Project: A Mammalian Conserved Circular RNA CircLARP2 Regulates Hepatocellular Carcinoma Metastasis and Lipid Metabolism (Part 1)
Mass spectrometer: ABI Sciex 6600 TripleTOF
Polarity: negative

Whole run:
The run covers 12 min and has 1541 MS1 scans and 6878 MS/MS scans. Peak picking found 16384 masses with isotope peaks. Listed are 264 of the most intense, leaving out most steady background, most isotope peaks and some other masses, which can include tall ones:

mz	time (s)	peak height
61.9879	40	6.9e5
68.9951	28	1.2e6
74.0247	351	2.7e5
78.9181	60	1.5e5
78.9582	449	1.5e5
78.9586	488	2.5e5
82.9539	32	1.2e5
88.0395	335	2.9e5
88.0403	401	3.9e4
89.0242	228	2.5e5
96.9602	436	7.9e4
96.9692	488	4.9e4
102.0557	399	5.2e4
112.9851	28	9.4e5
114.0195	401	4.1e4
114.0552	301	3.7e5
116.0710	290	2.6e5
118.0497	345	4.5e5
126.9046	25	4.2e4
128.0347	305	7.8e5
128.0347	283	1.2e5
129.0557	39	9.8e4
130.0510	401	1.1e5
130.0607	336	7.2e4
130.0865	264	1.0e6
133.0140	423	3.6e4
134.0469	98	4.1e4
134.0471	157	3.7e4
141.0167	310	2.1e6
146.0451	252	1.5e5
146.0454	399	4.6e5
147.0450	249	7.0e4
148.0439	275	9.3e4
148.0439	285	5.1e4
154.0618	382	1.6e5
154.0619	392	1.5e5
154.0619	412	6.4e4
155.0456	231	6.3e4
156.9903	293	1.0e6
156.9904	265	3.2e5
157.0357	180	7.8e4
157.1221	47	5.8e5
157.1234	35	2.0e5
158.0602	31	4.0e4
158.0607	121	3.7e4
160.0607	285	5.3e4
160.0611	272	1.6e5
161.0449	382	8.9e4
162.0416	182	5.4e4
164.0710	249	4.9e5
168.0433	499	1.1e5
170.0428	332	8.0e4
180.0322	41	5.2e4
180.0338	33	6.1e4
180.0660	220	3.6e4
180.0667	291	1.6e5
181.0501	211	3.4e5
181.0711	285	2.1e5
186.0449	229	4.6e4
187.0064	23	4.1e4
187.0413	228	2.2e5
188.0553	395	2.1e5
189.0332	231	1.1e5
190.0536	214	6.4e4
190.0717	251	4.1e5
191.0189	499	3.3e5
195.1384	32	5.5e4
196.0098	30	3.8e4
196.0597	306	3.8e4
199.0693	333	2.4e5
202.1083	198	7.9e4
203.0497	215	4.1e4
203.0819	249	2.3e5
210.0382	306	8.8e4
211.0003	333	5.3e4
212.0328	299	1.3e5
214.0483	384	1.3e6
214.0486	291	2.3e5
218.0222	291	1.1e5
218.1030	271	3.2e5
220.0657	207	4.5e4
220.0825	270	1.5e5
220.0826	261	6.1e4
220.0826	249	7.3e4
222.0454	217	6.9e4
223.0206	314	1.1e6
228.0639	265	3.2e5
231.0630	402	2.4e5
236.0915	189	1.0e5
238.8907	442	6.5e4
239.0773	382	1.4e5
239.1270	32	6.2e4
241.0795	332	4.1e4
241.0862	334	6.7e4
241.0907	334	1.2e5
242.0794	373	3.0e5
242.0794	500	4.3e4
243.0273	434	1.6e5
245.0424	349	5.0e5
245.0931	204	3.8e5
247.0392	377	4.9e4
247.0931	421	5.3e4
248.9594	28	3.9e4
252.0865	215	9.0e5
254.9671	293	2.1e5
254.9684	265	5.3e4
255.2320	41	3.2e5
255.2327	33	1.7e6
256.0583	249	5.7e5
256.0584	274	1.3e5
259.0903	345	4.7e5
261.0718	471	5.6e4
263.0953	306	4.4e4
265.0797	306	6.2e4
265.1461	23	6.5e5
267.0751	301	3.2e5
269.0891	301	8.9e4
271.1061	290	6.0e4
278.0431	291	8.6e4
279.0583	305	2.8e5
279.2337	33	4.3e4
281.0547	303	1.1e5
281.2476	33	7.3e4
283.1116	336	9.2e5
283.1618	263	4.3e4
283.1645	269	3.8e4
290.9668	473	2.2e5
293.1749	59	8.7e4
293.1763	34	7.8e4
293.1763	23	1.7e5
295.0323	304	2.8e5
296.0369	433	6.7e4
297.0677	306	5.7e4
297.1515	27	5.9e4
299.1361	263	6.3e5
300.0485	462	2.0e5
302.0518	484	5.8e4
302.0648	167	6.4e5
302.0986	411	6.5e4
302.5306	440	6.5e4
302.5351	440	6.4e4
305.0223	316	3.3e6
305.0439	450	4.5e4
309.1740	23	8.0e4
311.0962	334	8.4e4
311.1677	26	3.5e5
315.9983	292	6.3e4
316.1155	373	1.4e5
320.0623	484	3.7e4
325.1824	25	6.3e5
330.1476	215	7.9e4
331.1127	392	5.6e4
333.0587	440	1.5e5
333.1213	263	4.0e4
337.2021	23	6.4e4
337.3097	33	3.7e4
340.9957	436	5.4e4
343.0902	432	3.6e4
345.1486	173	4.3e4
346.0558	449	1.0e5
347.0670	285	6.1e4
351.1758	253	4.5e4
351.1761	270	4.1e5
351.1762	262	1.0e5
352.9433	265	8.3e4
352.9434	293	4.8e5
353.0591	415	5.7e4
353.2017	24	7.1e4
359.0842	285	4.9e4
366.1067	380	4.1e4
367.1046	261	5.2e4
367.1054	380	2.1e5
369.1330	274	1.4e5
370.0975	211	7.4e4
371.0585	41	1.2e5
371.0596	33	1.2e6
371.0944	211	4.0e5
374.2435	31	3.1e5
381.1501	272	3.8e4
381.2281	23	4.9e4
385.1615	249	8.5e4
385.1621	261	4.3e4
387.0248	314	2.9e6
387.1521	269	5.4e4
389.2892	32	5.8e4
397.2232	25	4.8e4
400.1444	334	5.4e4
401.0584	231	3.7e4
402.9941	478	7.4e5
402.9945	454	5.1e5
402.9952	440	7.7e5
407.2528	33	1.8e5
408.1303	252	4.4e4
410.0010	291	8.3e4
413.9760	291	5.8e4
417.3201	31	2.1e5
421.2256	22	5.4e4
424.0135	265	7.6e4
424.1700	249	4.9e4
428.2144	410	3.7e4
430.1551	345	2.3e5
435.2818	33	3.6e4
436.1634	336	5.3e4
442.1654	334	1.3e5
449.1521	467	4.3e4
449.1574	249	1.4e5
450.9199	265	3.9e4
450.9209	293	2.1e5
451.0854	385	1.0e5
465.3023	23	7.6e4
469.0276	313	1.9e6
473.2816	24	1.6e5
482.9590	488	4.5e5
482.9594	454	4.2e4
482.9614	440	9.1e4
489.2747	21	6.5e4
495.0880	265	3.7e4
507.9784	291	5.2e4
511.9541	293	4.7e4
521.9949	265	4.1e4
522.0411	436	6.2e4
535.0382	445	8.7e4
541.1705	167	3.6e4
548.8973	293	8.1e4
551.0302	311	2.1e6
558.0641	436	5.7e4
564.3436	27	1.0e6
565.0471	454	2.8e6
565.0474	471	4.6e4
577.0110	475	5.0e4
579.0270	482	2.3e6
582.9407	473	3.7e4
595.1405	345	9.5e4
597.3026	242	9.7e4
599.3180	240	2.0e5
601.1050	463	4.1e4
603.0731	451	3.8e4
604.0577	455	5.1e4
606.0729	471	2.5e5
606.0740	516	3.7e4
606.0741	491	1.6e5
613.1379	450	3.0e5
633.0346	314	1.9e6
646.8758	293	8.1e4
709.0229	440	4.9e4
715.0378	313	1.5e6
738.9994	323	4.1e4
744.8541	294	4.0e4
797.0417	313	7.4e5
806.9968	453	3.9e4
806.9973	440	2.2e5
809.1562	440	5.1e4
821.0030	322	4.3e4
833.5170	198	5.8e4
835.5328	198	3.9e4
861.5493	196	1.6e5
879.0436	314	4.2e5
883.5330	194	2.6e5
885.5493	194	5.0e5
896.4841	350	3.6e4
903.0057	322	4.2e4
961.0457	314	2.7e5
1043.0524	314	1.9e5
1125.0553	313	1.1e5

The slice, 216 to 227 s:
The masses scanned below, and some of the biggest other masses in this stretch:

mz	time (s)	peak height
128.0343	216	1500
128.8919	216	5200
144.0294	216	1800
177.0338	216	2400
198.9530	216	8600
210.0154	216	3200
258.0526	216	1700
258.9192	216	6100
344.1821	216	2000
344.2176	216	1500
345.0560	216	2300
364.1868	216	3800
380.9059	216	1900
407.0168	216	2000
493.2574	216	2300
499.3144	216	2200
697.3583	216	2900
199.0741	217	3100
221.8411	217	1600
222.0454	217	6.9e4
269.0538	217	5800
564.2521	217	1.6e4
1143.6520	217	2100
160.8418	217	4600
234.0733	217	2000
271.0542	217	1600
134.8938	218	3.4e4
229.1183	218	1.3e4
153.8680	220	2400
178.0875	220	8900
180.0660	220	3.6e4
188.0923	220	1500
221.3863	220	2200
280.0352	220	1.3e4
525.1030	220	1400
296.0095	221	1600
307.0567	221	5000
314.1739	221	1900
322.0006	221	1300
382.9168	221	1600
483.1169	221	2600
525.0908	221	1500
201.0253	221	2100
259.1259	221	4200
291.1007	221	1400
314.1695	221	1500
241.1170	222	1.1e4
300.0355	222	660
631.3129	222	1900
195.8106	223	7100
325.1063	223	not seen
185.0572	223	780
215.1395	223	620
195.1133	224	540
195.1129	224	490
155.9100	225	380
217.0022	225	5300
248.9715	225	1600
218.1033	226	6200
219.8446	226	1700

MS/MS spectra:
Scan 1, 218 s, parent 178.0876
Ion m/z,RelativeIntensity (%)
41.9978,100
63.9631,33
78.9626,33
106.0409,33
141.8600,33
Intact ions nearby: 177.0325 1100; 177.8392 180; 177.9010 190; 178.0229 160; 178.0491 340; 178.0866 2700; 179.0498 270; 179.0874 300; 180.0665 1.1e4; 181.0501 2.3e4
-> Best ion formula, uncertain: C10H12NO2-. Estimated probability 0.69.
Annotated peaks: 41.9978 = CNO- (loss of C9H12O)

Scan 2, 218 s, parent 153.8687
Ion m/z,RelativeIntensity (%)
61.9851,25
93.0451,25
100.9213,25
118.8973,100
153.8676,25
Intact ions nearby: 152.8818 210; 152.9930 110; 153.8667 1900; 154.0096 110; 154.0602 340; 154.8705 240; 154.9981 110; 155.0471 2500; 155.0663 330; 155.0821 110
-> Likely inorganic or metal-containing ion. Estimated probability 0.65.

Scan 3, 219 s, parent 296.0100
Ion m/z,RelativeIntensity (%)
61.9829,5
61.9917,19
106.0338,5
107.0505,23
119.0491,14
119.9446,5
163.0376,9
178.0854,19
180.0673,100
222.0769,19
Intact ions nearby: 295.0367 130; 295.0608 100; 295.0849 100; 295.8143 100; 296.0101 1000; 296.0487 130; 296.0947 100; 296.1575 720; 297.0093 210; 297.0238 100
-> Formula candidates: C10H12Cl2NO5-, score 0.12. The spectrum may be mixed.

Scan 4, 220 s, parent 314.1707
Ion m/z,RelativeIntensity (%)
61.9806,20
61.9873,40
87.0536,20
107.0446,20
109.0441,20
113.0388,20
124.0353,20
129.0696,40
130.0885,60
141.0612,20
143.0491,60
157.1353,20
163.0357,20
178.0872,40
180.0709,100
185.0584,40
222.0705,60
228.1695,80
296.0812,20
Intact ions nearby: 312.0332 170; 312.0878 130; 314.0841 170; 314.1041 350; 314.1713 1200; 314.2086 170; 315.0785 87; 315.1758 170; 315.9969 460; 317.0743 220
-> Precursor loses C3H2O3 to 228.1695. Fragments with one fitting formula: 130.0885 C6H12NO2-.

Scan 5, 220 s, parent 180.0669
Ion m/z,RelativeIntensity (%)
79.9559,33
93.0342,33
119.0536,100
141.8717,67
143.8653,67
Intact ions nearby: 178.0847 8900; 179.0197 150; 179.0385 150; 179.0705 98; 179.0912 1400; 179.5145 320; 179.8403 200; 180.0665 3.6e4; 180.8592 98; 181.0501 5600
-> Best ion formula, uncertain: C9H10NO3-. May be an in-source fragment. Some main peaks are unassigned, so the spectrum may be mixed.

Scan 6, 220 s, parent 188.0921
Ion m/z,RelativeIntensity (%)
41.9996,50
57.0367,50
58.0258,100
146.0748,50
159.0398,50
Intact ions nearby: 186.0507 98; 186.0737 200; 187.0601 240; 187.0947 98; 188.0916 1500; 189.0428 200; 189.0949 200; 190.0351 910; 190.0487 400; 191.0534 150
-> Likely formula C8H15NO4 ([M-H]-, ion C8H14NO4-). Some main peaks are unassigned, so the spectrum may be mixed.

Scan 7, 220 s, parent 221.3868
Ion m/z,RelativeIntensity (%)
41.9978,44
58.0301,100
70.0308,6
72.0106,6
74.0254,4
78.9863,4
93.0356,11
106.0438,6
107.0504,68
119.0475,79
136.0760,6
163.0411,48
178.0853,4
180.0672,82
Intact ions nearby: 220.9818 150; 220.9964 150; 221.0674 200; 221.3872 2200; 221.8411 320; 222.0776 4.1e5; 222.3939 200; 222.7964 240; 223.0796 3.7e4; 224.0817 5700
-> No annotation. The spectrum may be mixed.

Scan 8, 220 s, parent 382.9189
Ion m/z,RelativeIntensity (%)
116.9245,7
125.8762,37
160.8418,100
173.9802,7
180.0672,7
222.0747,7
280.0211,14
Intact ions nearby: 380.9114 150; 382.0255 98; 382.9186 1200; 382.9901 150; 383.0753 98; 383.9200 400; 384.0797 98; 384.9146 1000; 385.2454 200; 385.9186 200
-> Likely inorganic or metal-containing ion. Estimated probability 0.65.

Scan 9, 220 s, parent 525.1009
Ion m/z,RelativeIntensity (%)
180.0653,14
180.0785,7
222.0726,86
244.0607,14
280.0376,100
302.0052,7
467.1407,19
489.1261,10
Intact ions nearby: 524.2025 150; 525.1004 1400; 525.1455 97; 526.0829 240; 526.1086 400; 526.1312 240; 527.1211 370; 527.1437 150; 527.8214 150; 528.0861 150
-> Best ion formula, uncertain: C19H21ClF3N4O8-. Another ion of the same compound would help confirm this. Estimated probability 0.68.
Annotated peaks: 489.1261 = C19H20F3N4O8- (loss of HCl)

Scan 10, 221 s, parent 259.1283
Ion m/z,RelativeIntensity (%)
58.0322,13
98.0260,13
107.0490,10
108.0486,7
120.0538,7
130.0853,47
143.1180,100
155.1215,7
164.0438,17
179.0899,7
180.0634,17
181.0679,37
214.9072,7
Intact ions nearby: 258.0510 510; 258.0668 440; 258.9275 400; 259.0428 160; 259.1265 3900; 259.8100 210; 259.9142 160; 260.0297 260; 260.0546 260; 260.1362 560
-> Likely formula C11H20N2O5 ([M-H]-, ion C11H19N2O5-). Estimated probability 0.92. Likely class: Carboxylic acids and derivatives.
Annotated peaks: 143.1180 = C7H15N2O- (loss of C4H4O4); 107.0490 = C7H7O- (loss of C4H12N2O4); 98.0260 = C4H4NO2- (loss of C7H15NO3)

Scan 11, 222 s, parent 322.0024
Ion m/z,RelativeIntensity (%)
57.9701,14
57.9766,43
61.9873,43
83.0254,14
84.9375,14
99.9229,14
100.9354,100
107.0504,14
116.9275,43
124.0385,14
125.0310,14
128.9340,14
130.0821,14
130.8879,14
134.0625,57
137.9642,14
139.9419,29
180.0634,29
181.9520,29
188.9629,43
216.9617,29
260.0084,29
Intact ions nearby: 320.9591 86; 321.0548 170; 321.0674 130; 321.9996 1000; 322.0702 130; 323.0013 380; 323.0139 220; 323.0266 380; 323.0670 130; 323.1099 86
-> Likely inorganic or metal-containing ion. Estimated probability 0.65.

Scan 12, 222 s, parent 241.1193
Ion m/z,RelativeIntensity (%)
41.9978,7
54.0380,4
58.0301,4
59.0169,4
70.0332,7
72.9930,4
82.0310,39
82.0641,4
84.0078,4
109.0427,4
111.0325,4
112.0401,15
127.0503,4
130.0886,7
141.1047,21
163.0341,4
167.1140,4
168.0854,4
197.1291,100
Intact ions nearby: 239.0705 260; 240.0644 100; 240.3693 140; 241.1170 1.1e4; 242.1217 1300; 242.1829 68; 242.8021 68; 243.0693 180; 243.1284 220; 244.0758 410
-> Likely formula C11H18N2O4 ([M-H]-, ion C11H17N2O4-). Estimated probability 0.94. Likely class: Carboxylic acids and derivatives.
Possible structures for C11H18N2O4 [M-H]- (probability): Pyroglutamylleucine, CC(C)CC(NC(=O)C1CCC(=O)N1)C(=O)O (0.41); PyroglutamylIsoleucine, CCC(C)C(NC(=O)C1CCC(=O)N1)C(=O)O (0.28); 2-[(5-oxopyrrolidine-2-carbonyl)amino]hexanoic acid, CCCCC(NC(=O)C1CCC(=O)N1)C(=O)O (0.05); other (0.26)
Annotated peaks: 197.1291 = C10H17N2O2- (loss of CO2); 141.1047 = C7H13N2O- (loss of C4H4O3); 130.0886 = C6H12NO2- (loss of C5H5NO2); 127.0503 = C5H7N2O2- (loss of C6H10O2); 112.0401 = C5H6NO2- (loss of C6H11NO2); 84.0078 = C3H2NO2- (loss of C8H15NO2); 82.0310 = C4H4NO- (loss of C7H13NO3); 72.9930 = C2HO3- (loss of C9H16N2O); 58.0301 = C2H4NO- (loss of C9H13NO3); 41.9978 = CNO- (loss of C10H17NO3)

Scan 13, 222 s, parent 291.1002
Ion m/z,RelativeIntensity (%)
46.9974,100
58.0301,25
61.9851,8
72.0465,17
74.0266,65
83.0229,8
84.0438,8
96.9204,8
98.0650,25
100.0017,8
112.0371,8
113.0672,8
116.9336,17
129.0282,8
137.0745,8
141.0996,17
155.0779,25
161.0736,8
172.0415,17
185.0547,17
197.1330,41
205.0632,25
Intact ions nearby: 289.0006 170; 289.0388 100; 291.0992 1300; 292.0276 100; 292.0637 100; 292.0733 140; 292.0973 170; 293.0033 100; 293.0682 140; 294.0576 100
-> Fragments with one fitting formula: 72.0465 C3H6NO-, 58.0301 C2H4NO-.

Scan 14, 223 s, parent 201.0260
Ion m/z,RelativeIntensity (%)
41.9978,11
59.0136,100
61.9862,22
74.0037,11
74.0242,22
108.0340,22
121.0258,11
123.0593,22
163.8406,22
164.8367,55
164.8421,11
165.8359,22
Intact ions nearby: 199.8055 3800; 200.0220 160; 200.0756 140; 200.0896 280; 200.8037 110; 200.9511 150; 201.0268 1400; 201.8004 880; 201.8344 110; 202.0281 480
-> Fragments with one fitting formula: 74.0242 C2H4NO2-, 59.0136 C2H3O2-.

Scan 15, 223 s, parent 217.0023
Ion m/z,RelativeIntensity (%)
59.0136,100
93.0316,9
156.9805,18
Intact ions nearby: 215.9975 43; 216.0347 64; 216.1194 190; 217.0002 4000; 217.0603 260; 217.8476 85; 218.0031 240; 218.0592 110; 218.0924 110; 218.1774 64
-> Precursor loses C2H4O2 to 156.9805. Fragments with one fitting formula: 59.0136 C2H3O2-. Formula candidates: C5H5N4O4S-, score 0.12; C6H6N2O5P-, score 0.11.

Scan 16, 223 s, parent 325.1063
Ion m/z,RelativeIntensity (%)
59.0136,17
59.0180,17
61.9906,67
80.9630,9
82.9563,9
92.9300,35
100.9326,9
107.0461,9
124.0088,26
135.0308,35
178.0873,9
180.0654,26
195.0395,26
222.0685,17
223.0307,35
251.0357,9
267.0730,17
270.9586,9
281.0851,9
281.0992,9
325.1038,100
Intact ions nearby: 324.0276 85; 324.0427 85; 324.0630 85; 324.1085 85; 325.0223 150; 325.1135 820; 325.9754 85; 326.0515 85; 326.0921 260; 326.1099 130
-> The ion is C11H21N2O7S-. Estimated probability 0.91. Likely class: Carboxylic acids and derivatives. This scan alone may not settle the call.
Annotated peaks: 325.1038 = C11H21N2O7S- precursor; 251.0357 = C7H11N2O6S- (loss of C4H10O); 195.0395 = C8H7N2O4-; 180.0654 = C9H10NO3-; 178.0873 = C10H12NO2-; 135.0308 = C4H7O5- (loss of C7H14N2O2S); 124.0088 = C2H6NO3S-; 107.0461 = C2H7N2O3-; 59.0136 = C2H3O2-

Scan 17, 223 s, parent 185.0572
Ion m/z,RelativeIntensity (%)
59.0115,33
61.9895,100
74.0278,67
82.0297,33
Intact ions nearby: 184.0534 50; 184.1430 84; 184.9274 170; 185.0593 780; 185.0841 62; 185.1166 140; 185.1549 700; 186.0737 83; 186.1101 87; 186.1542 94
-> The ion is C7H9N2O4-. Estimated probability 0.96. Likely class: Carboxylic acids and derivatives. This scan alone may not settle the call. The spectrum may be mixed.
Annotated peaks: 82.0297 = C4H4NO- (loss of C3H5NO3)

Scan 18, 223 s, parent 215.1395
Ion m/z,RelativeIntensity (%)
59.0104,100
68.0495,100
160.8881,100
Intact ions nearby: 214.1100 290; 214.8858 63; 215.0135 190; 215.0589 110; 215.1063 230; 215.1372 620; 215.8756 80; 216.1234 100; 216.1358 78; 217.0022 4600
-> Best ion formula, uncertain: C10H19N2O3-. This scan alone may not settle the call. Some main peaks are unassigned, so the spectrum may be mixed. The spectrum may be mixed.

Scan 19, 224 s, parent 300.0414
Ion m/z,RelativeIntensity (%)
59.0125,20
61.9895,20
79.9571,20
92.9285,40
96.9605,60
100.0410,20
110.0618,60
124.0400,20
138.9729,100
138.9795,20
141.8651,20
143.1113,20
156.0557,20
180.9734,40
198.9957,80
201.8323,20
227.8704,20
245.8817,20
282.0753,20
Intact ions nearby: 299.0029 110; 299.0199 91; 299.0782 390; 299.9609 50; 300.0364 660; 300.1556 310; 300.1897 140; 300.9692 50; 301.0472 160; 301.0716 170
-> The ion is C8H14NO9S-. Estimated probability 0.93. Likely class: Organooxygen compounds.
Annotated peaks: 124.0400 = C6H6NO2-; 110.0618 = C6H8NO- (loss of C2H6O8S); 100.0410 = C4H6NO2-; 96.9605 = HO4S-; 59.0125 = C2H3O2-

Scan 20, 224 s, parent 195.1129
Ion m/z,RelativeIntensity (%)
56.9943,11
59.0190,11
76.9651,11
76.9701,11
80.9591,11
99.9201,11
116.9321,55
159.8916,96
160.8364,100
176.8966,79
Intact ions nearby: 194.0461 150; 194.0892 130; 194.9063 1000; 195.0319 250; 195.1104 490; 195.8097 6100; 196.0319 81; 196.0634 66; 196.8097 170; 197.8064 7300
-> The ion is C10H15N2O2-. Another ion of the same compound would help confirm this. Some main peaks are unassigned, so the spectrum may be mixed. The spectrum may be mixed.

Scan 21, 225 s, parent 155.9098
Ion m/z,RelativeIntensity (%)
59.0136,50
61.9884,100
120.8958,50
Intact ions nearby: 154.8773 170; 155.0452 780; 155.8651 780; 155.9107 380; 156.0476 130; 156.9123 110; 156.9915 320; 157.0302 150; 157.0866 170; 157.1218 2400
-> Likely inorganic or metal-containing ion. This scan alone may not settle the call. Estimated probability 0.78. The spectrum may be mixed.

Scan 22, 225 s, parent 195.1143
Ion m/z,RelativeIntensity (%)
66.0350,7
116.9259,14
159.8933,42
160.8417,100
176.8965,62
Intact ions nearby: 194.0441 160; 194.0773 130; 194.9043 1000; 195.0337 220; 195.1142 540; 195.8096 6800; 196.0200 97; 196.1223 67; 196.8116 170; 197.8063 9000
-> Best ion formula, uncertain: C10H15N2O2-. Another ion of the same compound would help confirm this. Some main peaks are unassigned, so the spectrum may be mixed. The spectrum may be mixed.

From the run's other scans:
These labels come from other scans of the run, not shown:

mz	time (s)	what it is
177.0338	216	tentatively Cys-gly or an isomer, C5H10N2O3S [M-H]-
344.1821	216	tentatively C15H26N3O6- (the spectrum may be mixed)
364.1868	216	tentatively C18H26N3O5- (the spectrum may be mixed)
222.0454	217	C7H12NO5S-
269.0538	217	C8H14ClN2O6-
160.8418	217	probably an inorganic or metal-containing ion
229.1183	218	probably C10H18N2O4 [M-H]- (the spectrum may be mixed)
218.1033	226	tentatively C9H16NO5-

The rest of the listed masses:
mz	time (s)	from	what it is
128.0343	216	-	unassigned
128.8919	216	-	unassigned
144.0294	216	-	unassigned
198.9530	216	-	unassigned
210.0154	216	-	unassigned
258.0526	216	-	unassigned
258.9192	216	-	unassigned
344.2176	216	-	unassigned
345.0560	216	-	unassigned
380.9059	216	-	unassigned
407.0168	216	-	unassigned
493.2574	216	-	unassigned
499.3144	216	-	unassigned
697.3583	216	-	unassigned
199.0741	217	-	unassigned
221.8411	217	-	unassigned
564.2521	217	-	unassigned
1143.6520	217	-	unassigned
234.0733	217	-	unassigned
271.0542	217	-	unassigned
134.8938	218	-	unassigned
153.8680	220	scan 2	probably an inorganic or metal-containing ion
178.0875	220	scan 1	tentatively C10H12NO2-
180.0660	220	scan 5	tentatively C9H10NO3- (the spectrum may be mixed)
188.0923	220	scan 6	probably C8H15NO4 [M-H]- (the spectrum may be mixed)
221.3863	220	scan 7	unassigned
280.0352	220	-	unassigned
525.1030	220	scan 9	tentatively C19H21ClF3N4O8-
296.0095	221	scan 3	unassigned
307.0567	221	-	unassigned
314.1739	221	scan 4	unassigned
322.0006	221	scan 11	probably an inorganic or metal-containing ion
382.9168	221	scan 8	probably an inorganic or metal-containing ion
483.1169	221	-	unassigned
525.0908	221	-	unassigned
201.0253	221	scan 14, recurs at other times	unassigned (perhaps background, or a peak's tail)
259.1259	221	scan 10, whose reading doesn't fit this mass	unassigned
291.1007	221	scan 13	unassigned
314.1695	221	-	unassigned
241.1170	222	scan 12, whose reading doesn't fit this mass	unassigned
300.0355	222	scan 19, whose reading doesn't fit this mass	unassigned
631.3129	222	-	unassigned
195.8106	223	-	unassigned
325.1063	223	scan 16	probably C11H21N2O7S- (not in the survey scan, so doubtful)
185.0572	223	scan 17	probably C7H9N2O4- (the spectrum may be mixed)
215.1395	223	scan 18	tentatively C10H19N2O3- (the spectrum may be mixed)
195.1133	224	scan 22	tentatively C10H15N2O2- (the spectrum may be mixed)
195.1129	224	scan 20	probably C10H15N2O2- (the spectrum may be mixed)
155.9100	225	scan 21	probably an inorganic or metal-containing ion
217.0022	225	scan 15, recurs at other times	unassigned (perhaps background, or a peak's tail)
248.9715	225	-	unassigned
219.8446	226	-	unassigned